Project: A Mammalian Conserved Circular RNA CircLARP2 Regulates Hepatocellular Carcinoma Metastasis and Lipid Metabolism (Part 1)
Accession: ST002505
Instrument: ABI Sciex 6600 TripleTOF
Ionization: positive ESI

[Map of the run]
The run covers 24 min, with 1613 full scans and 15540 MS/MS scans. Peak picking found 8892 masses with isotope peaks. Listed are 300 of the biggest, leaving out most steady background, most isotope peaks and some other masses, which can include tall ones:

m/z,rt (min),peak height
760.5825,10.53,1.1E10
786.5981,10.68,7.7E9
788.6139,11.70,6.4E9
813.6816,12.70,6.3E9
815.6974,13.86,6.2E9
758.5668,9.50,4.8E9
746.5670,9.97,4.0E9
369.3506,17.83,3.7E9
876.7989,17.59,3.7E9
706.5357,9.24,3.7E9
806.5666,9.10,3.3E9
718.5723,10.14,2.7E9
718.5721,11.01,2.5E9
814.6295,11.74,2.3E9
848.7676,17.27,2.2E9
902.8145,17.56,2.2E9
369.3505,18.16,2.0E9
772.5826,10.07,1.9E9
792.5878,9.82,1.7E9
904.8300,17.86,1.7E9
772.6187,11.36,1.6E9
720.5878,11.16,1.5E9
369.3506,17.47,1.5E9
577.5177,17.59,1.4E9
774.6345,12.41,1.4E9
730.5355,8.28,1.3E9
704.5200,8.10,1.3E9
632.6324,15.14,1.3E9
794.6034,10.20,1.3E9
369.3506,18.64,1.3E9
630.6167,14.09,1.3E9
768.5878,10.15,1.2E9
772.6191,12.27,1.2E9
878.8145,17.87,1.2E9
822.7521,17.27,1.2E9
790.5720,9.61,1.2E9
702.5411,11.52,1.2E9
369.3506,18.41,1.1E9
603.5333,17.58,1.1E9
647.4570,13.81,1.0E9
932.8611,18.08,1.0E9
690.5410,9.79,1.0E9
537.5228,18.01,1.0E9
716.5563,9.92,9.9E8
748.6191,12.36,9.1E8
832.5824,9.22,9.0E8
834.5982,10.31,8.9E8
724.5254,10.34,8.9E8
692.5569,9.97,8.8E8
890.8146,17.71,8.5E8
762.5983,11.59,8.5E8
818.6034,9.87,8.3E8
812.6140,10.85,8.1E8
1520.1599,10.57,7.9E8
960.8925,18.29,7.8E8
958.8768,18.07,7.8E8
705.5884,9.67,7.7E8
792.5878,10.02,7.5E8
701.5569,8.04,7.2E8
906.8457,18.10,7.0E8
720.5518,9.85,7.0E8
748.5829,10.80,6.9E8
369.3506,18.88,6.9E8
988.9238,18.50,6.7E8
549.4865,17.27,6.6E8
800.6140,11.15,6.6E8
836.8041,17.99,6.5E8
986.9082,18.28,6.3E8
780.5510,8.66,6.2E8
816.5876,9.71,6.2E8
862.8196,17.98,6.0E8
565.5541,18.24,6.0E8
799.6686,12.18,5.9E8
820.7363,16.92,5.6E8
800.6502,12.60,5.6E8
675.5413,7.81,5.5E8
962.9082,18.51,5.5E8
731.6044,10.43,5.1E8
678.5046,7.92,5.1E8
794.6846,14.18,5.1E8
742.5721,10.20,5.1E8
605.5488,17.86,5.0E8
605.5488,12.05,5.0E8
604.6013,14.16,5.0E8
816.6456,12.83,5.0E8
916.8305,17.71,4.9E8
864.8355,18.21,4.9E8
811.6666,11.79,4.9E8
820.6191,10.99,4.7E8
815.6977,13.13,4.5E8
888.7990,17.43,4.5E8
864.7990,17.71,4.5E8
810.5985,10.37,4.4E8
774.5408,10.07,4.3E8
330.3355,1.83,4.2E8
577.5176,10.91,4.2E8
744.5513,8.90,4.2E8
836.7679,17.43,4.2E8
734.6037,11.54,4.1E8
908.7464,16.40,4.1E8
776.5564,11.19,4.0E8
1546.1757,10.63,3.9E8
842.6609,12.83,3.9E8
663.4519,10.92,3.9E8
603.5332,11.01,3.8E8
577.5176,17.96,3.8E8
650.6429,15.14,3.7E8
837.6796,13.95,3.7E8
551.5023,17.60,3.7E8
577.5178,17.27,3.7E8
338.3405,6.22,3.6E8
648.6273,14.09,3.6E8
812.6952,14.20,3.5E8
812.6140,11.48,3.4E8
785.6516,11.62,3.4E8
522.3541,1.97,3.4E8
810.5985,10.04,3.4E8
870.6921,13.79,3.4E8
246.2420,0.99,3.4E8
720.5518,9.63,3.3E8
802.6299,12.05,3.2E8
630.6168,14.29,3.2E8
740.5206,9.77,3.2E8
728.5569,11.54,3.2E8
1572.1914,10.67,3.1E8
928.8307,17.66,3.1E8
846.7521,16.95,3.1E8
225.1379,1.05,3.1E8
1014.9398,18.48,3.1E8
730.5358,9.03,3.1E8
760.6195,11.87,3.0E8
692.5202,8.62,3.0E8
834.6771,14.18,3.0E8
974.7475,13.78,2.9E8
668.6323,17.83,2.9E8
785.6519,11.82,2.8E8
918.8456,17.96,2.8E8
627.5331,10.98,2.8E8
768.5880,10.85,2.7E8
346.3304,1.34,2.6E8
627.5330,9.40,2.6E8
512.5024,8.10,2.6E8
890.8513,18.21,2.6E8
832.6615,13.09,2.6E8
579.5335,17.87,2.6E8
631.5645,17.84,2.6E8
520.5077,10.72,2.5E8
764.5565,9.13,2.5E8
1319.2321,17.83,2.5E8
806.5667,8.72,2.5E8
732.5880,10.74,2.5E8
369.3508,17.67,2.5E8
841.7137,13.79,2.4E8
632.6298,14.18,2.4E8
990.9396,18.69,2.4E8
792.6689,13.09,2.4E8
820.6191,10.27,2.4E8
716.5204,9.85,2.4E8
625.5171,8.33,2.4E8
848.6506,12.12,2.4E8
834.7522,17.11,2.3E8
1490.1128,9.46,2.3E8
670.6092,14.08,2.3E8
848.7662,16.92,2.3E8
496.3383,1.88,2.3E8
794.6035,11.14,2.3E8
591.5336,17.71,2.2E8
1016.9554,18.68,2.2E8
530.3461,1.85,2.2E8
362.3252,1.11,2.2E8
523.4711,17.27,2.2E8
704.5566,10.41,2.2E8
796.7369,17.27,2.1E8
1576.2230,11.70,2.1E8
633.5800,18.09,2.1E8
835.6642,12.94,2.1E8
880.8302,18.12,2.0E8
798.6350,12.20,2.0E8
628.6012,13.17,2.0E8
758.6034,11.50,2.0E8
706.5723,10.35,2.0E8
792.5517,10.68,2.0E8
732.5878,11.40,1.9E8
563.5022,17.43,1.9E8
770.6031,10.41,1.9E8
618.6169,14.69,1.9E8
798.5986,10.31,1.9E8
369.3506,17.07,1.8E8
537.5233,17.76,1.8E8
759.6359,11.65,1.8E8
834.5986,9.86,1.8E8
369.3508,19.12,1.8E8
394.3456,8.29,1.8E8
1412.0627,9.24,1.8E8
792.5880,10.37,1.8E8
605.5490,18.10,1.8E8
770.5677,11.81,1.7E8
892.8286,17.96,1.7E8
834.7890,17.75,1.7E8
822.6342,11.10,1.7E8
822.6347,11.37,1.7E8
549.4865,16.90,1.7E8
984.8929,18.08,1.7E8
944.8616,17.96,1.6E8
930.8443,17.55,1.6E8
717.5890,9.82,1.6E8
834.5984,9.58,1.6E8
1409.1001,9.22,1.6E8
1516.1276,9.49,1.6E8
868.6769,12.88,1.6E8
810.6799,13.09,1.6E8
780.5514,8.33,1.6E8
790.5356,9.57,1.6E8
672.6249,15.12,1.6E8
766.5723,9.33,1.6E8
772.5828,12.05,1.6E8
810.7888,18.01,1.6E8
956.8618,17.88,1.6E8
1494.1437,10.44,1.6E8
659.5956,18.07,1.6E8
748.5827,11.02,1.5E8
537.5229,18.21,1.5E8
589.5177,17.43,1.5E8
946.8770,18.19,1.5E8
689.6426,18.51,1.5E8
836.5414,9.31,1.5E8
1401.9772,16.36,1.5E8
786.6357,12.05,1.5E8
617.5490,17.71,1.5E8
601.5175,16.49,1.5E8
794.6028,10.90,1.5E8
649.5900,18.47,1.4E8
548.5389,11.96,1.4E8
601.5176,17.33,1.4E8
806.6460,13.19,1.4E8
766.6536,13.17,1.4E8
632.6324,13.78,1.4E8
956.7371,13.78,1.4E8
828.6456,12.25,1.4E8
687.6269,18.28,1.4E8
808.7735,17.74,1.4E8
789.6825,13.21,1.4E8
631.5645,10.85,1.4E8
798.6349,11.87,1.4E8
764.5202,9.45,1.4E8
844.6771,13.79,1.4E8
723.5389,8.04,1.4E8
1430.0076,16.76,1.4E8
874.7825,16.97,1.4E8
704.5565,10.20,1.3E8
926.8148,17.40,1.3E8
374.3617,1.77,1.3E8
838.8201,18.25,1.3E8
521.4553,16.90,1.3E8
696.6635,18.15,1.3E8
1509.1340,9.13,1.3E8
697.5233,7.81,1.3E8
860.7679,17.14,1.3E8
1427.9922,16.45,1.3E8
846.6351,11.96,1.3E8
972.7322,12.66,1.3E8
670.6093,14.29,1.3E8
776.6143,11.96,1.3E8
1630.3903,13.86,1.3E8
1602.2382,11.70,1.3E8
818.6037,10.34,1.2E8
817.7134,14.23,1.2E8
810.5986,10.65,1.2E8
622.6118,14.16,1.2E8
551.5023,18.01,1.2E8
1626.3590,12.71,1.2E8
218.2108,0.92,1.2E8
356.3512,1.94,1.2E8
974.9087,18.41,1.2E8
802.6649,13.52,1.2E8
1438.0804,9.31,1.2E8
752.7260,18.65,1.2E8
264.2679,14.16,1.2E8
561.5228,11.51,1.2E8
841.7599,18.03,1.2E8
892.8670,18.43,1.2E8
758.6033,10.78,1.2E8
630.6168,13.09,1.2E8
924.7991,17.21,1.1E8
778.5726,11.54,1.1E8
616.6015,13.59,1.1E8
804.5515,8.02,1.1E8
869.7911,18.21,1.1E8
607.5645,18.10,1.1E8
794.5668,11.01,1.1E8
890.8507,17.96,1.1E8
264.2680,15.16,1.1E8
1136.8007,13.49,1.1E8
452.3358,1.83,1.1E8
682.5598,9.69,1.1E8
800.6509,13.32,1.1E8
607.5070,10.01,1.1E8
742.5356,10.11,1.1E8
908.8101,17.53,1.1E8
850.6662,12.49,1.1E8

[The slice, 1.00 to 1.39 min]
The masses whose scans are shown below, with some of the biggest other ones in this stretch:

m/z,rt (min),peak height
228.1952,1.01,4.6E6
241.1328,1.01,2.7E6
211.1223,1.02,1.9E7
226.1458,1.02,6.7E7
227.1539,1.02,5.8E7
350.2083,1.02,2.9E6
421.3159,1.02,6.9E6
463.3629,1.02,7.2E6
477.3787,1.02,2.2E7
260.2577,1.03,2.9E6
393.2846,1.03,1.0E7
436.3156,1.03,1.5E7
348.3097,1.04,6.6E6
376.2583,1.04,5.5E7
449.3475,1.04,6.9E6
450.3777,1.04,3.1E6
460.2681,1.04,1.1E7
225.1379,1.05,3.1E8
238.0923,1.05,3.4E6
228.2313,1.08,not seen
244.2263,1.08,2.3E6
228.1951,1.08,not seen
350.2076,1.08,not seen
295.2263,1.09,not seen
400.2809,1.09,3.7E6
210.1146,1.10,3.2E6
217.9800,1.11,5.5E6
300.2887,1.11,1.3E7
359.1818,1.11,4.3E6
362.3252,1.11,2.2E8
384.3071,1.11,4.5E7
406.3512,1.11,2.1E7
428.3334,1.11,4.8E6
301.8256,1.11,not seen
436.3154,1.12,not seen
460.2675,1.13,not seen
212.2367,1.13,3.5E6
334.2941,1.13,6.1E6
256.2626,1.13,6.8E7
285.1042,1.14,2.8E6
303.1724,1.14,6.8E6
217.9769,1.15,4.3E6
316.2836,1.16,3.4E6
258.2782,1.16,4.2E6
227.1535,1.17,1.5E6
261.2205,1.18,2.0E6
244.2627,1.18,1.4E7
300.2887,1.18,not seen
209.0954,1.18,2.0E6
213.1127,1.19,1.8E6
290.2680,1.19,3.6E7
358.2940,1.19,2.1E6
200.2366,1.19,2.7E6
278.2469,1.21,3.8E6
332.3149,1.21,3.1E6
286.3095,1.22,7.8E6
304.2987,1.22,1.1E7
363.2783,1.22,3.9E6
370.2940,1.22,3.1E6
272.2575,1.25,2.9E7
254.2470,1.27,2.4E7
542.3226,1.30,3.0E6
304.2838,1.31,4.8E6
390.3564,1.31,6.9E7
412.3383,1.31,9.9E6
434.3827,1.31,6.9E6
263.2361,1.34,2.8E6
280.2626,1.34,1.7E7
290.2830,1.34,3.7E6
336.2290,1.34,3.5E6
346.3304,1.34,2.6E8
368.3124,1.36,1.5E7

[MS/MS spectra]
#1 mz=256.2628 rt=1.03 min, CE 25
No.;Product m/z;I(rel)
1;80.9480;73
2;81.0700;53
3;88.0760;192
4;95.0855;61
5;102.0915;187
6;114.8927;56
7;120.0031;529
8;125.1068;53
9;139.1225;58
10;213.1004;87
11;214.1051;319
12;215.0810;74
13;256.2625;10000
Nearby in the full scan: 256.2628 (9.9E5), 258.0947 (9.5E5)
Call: Ion formula C16H34NO+; adduct and structure open. This scan alone may not settle the call.

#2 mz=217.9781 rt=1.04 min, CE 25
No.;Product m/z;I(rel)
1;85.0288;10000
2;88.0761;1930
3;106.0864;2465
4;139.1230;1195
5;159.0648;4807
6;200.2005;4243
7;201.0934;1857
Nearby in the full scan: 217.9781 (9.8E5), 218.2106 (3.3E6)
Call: Unassigned. The spectrum may be mixed.

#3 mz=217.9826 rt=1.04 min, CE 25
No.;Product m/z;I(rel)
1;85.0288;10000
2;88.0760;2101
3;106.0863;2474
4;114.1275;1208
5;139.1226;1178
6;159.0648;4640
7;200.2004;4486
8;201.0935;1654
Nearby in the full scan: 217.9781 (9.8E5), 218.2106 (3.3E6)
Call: Unassigned.

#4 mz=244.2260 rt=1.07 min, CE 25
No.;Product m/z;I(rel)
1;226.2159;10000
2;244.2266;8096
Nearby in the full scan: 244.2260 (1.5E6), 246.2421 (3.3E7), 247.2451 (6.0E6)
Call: Ion formula C14H30NO2+; adduct and structure open.
Annotated peaks:
244.2266 C14H30NO2+ (precursor)
226.2159 C14H28NO+

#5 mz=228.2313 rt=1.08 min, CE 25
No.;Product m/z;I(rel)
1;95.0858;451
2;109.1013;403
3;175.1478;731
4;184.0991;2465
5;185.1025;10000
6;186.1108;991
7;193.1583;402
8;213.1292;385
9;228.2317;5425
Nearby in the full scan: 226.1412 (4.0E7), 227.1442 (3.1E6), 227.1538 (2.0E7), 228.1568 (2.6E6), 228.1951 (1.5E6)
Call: Best ion formula, uncertain: C14H30NO+. Possibly formed in the source. Much of the strong signal is not assigned to this ion.

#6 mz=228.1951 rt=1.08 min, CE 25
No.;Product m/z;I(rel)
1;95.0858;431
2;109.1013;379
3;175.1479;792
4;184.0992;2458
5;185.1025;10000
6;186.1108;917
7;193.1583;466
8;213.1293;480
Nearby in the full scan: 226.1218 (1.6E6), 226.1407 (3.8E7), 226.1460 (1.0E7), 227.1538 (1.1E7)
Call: Ion formula C13H26NO2+; adduct and structure open. Much of the strong signal is not assigned to this ion.

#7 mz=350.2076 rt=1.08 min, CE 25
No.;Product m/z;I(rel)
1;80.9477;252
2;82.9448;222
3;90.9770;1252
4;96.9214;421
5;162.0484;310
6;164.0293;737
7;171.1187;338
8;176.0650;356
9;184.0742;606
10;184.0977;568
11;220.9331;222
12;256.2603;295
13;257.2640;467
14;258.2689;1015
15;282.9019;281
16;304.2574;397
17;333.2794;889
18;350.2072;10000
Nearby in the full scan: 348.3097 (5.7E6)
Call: Unknown.

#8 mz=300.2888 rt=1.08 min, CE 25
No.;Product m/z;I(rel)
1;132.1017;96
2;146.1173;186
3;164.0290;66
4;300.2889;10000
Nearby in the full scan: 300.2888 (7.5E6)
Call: Ion formula C18H38NO2+; adduct and structure open.
Annotated peaks:
300.2889 C18H38NO2+ (precursor)
146.1173 C7H16NO2+
132.1017 C6H14NO2+

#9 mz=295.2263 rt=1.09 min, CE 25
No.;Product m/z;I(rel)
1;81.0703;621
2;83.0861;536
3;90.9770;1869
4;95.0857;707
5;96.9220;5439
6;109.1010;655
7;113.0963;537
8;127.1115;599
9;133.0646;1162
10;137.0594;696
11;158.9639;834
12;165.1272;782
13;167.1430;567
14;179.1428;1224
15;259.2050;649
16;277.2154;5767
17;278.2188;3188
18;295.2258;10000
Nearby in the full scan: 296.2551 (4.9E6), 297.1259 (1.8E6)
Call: Ion formula C18H31O3+; adduct and structure open.
Annotated peaks:
295.2258 C18H31O3+ (precursor)
277.2154 C18H29O2+
259.2050 C18H27O+
179.1428 C12H19O+
167.1430 C11H19O+
165.1272 C11H17O+
137.0594 C8H9O2+
133.0646 C9H9O+
127.1115 C8H15O+
113.0963 C7H13O+
109.1010 C8H13+
95.0857 C7H11+
83.0861 C6H11+
81.0703 C6H9+

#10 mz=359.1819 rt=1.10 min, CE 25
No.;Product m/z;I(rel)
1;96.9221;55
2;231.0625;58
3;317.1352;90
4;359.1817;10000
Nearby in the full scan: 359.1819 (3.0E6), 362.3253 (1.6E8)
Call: Likely formula C19H28O5 ([M+Na]+, ion C19H28NaO5+).
Chance of each structure for C19H28O5 [M+Na]+:
0.14 CCCOC(=O)c1ccccc1C(=O)OCCCCCCCCO (in silico)
0.04 CCCOC(=O)c1ccccc1C(=O)OCCCCC(O)CCC (in silico)
0.03 CCCCC(O)CCCOC(=O)c1ccccc1C(=O)OCCC (in silico)
0.79 other
Annotated peaks:
359.1817 C19H28NaO5+ (precursor)
317.1352 C16H22NaO5+
231.0625 C11H12NaO4+

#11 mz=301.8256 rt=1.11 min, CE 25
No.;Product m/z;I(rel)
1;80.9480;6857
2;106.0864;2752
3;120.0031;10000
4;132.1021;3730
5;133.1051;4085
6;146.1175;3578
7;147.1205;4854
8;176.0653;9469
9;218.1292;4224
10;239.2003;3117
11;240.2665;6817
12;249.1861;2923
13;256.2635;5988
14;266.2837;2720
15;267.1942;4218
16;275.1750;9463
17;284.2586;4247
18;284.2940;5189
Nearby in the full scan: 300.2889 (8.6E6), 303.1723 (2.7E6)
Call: Not annotated.

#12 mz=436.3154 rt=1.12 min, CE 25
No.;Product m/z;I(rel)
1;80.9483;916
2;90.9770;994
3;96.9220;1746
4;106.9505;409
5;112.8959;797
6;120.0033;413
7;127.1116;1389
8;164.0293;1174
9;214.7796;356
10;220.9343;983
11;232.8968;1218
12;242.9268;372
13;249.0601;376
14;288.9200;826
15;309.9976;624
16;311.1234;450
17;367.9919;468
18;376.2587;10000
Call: Best ion formula, uncertain: C24H42N3O4+. This scan alone may not settle the call.
Annotated peaks:
376.2587 C21H34N3O3+
127.1116 C8H15O+

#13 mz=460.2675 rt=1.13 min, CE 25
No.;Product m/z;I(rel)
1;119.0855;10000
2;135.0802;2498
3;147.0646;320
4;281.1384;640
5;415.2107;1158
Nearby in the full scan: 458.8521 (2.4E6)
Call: Neutral losses: C2H7N to 415.2107. Candidate ion formulas, none certain: C26H38NO6+ 0.53. Under C26H38NO6+: assigned product ions: 415.2107 C24H31O6+, 281.1384 C15H21O5+, 135.0802 C9H11O+, 119.0855 C9H11+. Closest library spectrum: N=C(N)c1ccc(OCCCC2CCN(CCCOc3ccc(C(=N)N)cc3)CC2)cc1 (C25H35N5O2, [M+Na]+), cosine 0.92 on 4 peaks; too weak to name it.

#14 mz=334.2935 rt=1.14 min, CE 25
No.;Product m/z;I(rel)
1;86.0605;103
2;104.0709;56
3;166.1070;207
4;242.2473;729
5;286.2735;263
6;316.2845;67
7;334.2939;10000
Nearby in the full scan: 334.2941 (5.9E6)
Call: Likely formula C18H39NO4 ([M+H]+, ion C18H40NO4+). Class: Organonitrogen compounds.
Chance of each structure for C18H39NO4 [M+H]+:
0.12 CCCCCCCCCCCC[N+]([O-])(CCO)CCOCCO (in silico)
0.11 3-[2,3-dihydroxypropyl(dodecyl)amino]propane-1,2-diol, CCCCCCCCCCCCN(CC(O)CO)CC(O)CO
0.77 other
Annotated peaks:
334.2939 C18H40NO4+ (precursor)
316.2845 C18H38NO3+
286.2735 C17H36NO2+
242.2473 C15H32NO+
166.1070 C6H16NO4+
104.0709 C4H10NO2+
86.0605 C4H8NO+

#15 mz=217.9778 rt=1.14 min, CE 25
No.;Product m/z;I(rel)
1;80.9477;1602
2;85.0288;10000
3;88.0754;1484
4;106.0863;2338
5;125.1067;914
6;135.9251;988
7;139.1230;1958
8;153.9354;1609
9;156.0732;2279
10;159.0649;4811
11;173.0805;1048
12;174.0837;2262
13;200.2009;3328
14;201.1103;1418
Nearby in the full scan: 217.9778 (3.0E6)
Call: Unassigned.

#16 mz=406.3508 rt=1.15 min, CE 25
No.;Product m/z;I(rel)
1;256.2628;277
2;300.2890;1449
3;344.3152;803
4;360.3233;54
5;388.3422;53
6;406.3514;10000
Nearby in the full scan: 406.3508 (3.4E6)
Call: Likely formula C22H47NO5 ([M+H]+, ion C22H48NO5+).
Chance of each structure for C22H47NO5 [M+H]+:
0.48 CCCCCCCCCCCCN(CCOCCO)CCOCCOCCO
0.52 other
Annotated peaks:
406.3514 C22H48NO5+ (precursor)
344.3152 C20H42NO3+
300.2890 C18H38NO2+
256.2628 C16H34NO+

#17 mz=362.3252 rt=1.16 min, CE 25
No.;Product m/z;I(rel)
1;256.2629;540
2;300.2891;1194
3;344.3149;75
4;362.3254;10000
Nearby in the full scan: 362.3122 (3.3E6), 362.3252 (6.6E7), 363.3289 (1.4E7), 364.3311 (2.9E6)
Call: Likely formula C20H43NO4 ([M+H]+, ion C20H44NO4+). Class: Organonitrogen compounds.
Chance of each structure for C20H43NO4 [M+H]+:
0.36 CCCCCCCCCCCCN(CCOCCO)CCOCCO
0.64 other
Annotated peaks:
362.3254 C20H44NO4+ (precursor)
344.3149 C20H42NO3+
300.2891 C18H38NO2+
256.2629 C16H34NO+

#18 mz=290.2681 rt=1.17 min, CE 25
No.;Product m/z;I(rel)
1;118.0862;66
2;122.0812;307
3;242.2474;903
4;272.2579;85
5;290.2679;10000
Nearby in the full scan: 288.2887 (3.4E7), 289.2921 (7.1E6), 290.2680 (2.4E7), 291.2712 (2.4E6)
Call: Ion formula C16H36NO3+; adduct and structure open.
Annotated peaks:
290.2679 C16H36NO3+ (precursor)
272.2579 C16H34NO2+
242.2474 C15H32NO+
122.0812 C4H12NO3+
118.0862 C5H12NO2+

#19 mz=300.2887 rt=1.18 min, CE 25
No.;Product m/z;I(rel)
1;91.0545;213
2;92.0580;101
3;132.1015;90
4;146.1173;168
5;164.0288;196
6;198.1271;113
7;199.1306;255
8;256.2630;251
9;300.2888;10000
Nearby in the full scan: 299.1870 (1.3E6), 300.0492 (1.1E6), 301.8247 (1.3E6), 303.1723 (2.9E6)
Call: Best ion formula, uncertain: C18H38NO2+.
Chance of each structure for C18H38NO2 [M]+:
0.50 2-(4-dodecylmorpholin-4-ium-4-yl)ethanol, CCCCCCCCCCCC[N+]1(CCO)CCOCC1
0.50 other
Annotated peaks:
300.2888 C18H38NO2+ (precursor)
256.2630 C16H34NO+
146.1173 C7H16NO2+
132.1015 C6H14NO2+
91.0545 C7H7+

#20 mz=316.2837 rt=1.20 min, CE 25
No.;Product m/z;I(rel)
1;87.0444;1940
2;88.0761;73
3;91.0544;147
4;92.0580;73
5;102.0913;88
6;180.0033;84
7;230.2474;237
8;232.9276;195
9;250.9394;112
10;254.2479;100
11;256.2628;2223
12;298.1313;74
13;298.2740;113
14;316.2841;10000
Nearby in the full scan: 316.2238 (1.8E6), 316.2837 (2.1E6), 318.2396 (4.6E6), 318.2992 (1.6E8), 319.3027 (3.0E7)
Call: Ion formula C18H38NO3+; adduct and structure open.
Annotated peaks:
316.2841 C18H38NO3+ (precursor)
298.2740 C18H36NO2+
256.2628 C16H34NO+
254.2479 C16H32NO+
230.2474 C14H32NO+
91.0544 C7H7+
87.0444 C4H7O2+

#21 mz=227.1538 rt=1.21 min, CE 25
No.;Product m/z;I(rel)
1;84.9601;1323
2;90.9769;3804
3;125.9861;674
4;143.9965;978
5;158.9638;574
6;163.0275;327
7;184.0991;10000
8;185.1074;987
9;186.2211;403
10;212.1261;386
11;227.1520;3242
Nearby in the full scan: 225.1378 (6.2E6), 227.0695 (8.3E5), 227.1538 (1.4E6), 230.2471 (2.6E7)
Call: N-Isopropyl-N-phenyl-p-phenylenediamine, CC(C)Nc1ccc(Nc2ccccc2)cc1; C15H18N2, [M+H]+. No standard was run. Class: Organonitrogen compounds.
Chance of each structure for C15H18N2 [M+H]+:
0.95 N-Isopropyl-N-phenyl-p-phenylenediamine, CC(C)Nc1ccc(Nc2ccccc2)cc1
0.05 other
Annotated peaks:
227.1520 C15H19N2+ (precursor)
185.1074 C12H13N2+
184.0991 C12H12N2+•

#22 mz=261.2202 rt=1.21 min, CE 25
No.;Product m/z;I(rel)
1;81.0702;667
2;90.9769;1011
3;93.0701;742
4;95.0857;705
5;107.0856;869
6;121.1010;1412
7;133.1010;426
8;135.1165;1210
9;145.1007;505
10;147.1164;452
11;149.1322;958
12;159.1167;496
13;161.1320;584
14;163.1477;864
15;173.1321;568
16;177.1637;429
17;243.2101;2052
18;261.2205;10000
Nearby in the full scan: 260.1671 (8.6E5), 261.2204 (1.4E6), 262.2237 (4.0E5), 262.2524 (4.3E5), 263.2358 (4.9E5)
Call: Ion formula C18H29O+; adduct and structure open. Possibly formed in the source.
Annotated peaks:
261.2205 C18H29O+ (precursor)
243.2101 C18H27+
177.1637 C13H21+
173.1321 C13H17+
163.1477 C12H19+
161.1320 C12H17+
159.1167 C12H15+
149.1322 C11H17+
147.1164 C11H15+
145.1007 C11H13+
135.1165 C10H15+
133.1010 C10H13+
121.1010 C9H13+
107.0856 C8H11+
95.0857 C7H11+
93.0701 C7H9+
81.0702 C6H9+

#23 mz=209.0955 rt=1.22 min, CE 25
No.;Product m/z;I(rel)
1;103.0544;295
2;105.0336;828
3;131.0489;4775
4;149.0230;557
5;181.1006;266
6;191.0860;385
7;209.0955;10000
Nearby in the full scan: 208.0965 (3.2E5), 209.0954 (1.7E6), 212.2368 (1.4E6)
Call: Chalcone, O=C(C=Cc1ccccc1)c1ccccc1; C15H12O, [M+H]+. No standard was run. Class: Linear 1,3-diarylpropanoids.
Chance of each structure for C15H12O [M+H]+:
0.97 Chalcone, O=C(C=Cc1ccccc1)c1ccccc1
0.03 other
Annotated peaks:
209.0955 C15H13O+ (precursor)
191.0860 C15H11+
181.1006 C14H13+
131.0489 C9H7O+
105.0336 C7H5O+ benzoyl
103.0544 C8H7+ (*C=Cc1ccccc1)

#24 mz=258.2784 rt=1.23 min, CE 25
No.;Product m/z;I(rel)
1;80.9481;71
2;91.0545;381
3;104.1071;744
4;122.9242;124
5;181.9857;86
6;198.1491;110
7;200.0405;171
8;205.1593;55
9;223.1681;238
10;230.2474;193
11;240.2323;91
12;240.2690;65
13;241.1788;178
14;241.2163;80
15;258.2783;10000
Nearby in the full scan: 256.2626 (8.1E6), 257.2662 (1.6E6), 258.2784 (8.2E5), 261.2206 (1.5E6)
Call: Best ion formula, uncertain: C16H36NO+.

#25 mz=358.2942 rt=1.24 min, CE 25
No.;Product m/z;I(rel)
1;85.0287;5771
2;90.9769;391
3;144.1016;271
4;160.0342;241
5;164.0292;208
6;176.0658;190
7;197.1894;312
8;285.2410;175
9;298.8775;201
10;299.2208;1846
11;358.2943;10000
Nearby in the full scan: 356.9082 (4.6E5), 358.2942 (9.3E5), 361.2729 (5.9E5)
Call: CAR 13:0, C20H39NO4, [M+H]+; acylcarnitine by its class-specific fragments. Branching and the place of the chain on the backbone are not determined.
Annotated peaks:
358.2943 C20H40NO4+ (precursor)
299.2208 C17H31O4+
197.1894 C13H25O+
144.1016 C7H14NO2+
85.0287 C4H5O2+

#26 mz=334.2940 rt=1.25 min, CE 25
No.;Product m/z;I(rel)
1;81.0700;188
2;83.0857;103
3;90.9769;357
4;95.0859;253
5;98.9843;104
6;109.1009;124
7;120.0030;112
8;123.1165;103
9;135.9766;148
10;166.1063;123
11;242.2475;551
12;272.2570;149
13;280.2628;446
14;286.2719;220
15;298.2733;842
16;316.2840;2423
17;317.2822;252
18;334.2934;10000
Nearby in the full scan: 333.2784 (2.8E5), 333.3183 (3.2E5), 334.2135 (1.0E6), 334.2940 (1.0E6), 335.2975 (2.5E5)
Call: Likely formula C18H39NO4 ([M+H]+, ion C18H40NO4+). The spectrum may be mixed.
Annotated peaks:
334.2934 C18H40NO4+ (precursor)
316.2840 C18H38NO3+
298.2733 C18H36NO2+
280.2628 C18H34NO+
242.2475 C15H32NO+
123.1165 C9H15+
109.1009 C8H13+
95.0859 C7H11+
83.0857 C6H11+
81.0700 C6H9+

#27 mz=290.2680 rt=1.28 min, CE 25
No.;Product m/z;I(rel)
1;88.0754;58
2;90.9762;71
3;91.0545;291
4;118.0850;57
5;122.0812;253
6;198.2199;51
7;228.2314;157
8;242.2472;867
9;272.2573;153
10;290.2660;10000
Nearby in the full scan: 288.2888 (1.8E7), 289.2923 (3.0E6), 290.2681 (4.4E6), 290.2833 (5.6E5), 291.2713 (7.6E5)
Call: Neutral losses: H2O to 272.2573. Candidate ion formulas, none certain: C16H36NO3+ 0.95. Top candidate: [M+H]+ of C16H35NO3. Under C16H36NO3+: fragment formulas: 242.2472 C15H32NO+, 228.2314 C14H30NO+, 122.0812 C4H12NO3+, 91.0545 C7H7+, 88.0754 C4H10NO+.

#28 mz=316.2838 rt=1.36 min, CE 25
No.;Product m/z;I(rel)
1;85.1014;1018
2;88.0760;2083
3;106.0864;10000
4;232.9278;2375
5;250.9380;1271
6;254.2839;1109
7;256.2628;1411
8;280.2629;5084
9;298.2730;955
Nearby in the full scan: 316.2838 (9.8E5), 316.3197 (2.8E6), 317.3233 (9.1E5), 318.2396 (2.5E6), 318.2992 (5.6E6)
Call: Ion formula C18H38NO3+; adduct and structure open.
Annotated peaks:
280.2629 C18H34NO+
256.2628 C16H34NO+
254.2839 C17H36N+
106.0864 C4H12NO2+
88.0760 C4H10NO+
85.1014 C6H13+

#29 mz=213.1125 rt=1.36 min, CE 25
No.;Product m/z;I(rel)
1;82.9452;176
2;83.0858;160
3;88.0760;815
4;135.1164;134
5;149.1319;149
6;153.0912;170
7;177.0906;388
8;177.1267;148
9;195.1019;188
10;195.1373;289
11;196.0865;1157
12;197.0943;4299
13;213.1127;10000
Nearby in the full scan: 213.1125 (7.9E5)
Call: Likely formula C12H12N4 ([M+H]+, ion C12H13N4+).
Chance of each structure for C12H12N4 [M+H]+:
0.12 carbazole-3,6,9-triamine, Nc1ccc2c(c1)c1cc(N)ccc1n2N
0.10 carbazole-2,7,9-triamine, Nc1ccc2c3ccc(N)cc3n(N)c2c1
0.05 5,10-dihydrophenazine-2,8-diamine, Nc1ccc2c(c1)Nc1cc(N)ccc1N2
0.05 biphenylene-2,3,6,7-tetramine, Nc1cc2c(cc1N)-c1cc(N)c(N)cc1-2
0.68 other
Annotated peaks:
213.1127 C12H13N4+ (precursor)
197.0943 C12H11N3+•
196.0865 C12H10N3+

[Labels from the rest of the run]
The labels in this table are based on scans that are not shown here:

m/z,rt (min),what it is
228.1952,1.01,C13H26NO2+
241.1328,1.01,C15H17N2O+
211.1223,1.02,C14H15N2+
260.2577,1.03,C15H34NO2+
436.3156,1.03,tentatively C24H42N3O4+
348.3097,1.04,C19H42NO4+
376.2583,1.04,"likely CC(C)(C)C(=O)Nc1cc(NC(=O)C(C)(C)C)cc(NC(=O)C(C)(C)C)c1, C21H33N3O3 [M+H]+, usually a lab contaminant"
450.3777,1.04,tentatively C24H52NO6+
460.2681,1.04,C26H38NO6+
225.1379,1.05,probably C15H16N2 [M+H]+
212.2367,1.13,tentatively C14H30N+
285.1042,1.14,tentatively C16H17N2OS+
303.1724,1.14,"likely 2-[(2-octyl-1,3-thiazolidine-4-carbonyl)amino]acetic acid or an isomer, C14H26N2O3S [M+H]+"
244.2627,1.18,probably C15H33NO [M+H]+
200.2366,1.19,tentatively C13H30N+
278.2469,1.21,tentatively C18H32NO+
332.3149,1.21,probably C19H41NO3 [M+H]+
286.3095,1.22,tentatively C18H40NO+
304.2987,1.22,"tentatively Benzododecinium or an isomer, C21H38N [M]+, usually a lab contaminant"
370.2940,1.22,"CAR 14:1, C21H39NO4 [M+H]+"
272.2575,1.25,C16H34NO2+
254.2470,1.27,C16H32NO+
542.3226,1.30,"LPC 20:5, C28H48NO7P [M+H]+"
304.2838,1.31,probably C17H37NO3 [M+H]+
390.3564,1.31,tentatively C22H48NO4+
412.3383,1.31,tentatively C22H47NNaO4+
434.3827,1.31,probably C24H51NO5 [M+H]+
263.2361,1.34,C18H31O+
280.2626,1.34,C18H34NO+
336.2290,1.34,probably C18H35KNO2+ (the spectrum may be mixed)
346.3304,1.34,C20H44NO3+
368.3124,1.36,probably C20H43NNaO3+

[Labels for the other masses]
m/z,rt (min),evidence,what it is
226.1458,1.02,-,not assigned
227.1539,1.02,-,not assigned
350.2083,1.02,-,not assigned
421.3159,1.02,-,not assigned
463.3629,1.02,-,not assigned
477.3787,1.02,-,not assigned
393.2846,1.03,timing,"probably [M+NH4]+ of the molecule that gives 376.2583 (C21H33N3O3), usually a lab contaminant"
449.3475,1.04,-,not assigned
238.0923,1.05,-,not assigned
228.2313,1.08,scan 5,"tentatively C14H30NO+ (the spectrum may be mixed) (not in the survey scan, so doubtful)"
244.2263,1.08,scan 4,C14H30NO2+
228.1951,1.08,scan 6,"probably C13H26NO2+ (the spectrum may be mixed) (not in the survey scan, so doubtful)"
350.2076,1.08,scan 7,not assigned
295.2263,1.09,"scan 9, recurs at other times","C18H31O3+ (not in the survey scan, so doubtful) (perhaps background, or a peak's tail)"
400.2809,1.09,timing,probably [M+K]+ of the molecule that gives 362.3252 (C20H43NO4)
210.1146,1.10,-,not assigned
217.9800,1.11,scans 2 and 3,not assigned
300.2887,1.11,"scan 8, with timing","C18H38NO2+, probably an in-source fragment of the molecule that gives 362.3252 (C20H43NO4)"
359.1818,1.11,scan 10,probably C19H28O5 [M+Na]+
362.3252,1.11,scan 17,probably C20H43NO4 [M+H]+
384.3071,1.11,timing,probably [M+Na]+ of the molecule that gives 362.3252 (C20H43NO4)
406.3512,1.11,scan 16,probably C22H47NO5 [M+H]+
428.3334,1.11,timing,probably [M+Na]+ of the molecule that gives 406.3512 (C22H47NO5)
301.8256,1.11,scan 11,not assigned
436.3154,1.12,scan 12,"tentatively C24H42N3O4+ (not in the survey scan, so doubtful)"
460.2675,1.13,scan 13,not assigned
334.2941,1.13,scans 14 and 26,probably C18H39NO4 [M+H]+
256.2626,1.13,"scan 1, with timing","C16H34NO+, probably an in-source fragment of the molecule that gives 362.3252 (C20H43NO4)"
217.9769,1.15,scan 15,not assigned
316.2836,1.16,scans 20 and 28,C18H38NO3+
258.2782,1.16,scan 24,tentatively C16H36NO+
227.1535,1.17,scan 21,"N-Isopropyl-N-phenyl-p-phenylenediamine, C15H18N2 [M+H]+, usually a lab contaminant"
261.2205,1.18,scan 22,C18H29O+
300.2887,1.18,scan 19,"tentatively C18H38NO2+ (not in the survey scan, so doubtful)"
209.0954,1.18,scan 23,"Chalcone, C15H12O [M+H]+"
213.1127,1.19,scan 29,probably C12H12N4 [M+H]+
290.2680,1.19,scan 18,C16H36NO3+
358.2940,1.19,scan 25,"CAR 13:0, C20H39NO4 [M+H]+"
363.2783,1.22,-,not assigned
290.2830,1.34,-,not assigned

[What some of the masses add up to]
- At 1.04 min, 2 masses probably come from one molecule, likely CC(C)(C)C(=O)Nc1cc(NC(=O)C(C)(C)C)cc(NC(=O)C(C)(C)C)c1 (C21H33N3O3), usually a lab contaminant: 376.2583 [M+H]+ and 393.2846 [M+NH4]+.
- At 1.11 min, 5 masses probably come from one molecule, C20H43NO4: 362.3252 [M+H]+, 384.3071 [M+Na]+, 400.2809 [M+K]+, 256.2626 fragment and 300.2887 fragment.
- At 1.11 min, 2 masses probably come from one molecule, C22H47NO5: 406.3512 [M+H]+ and 428.3334 [M+Na]+.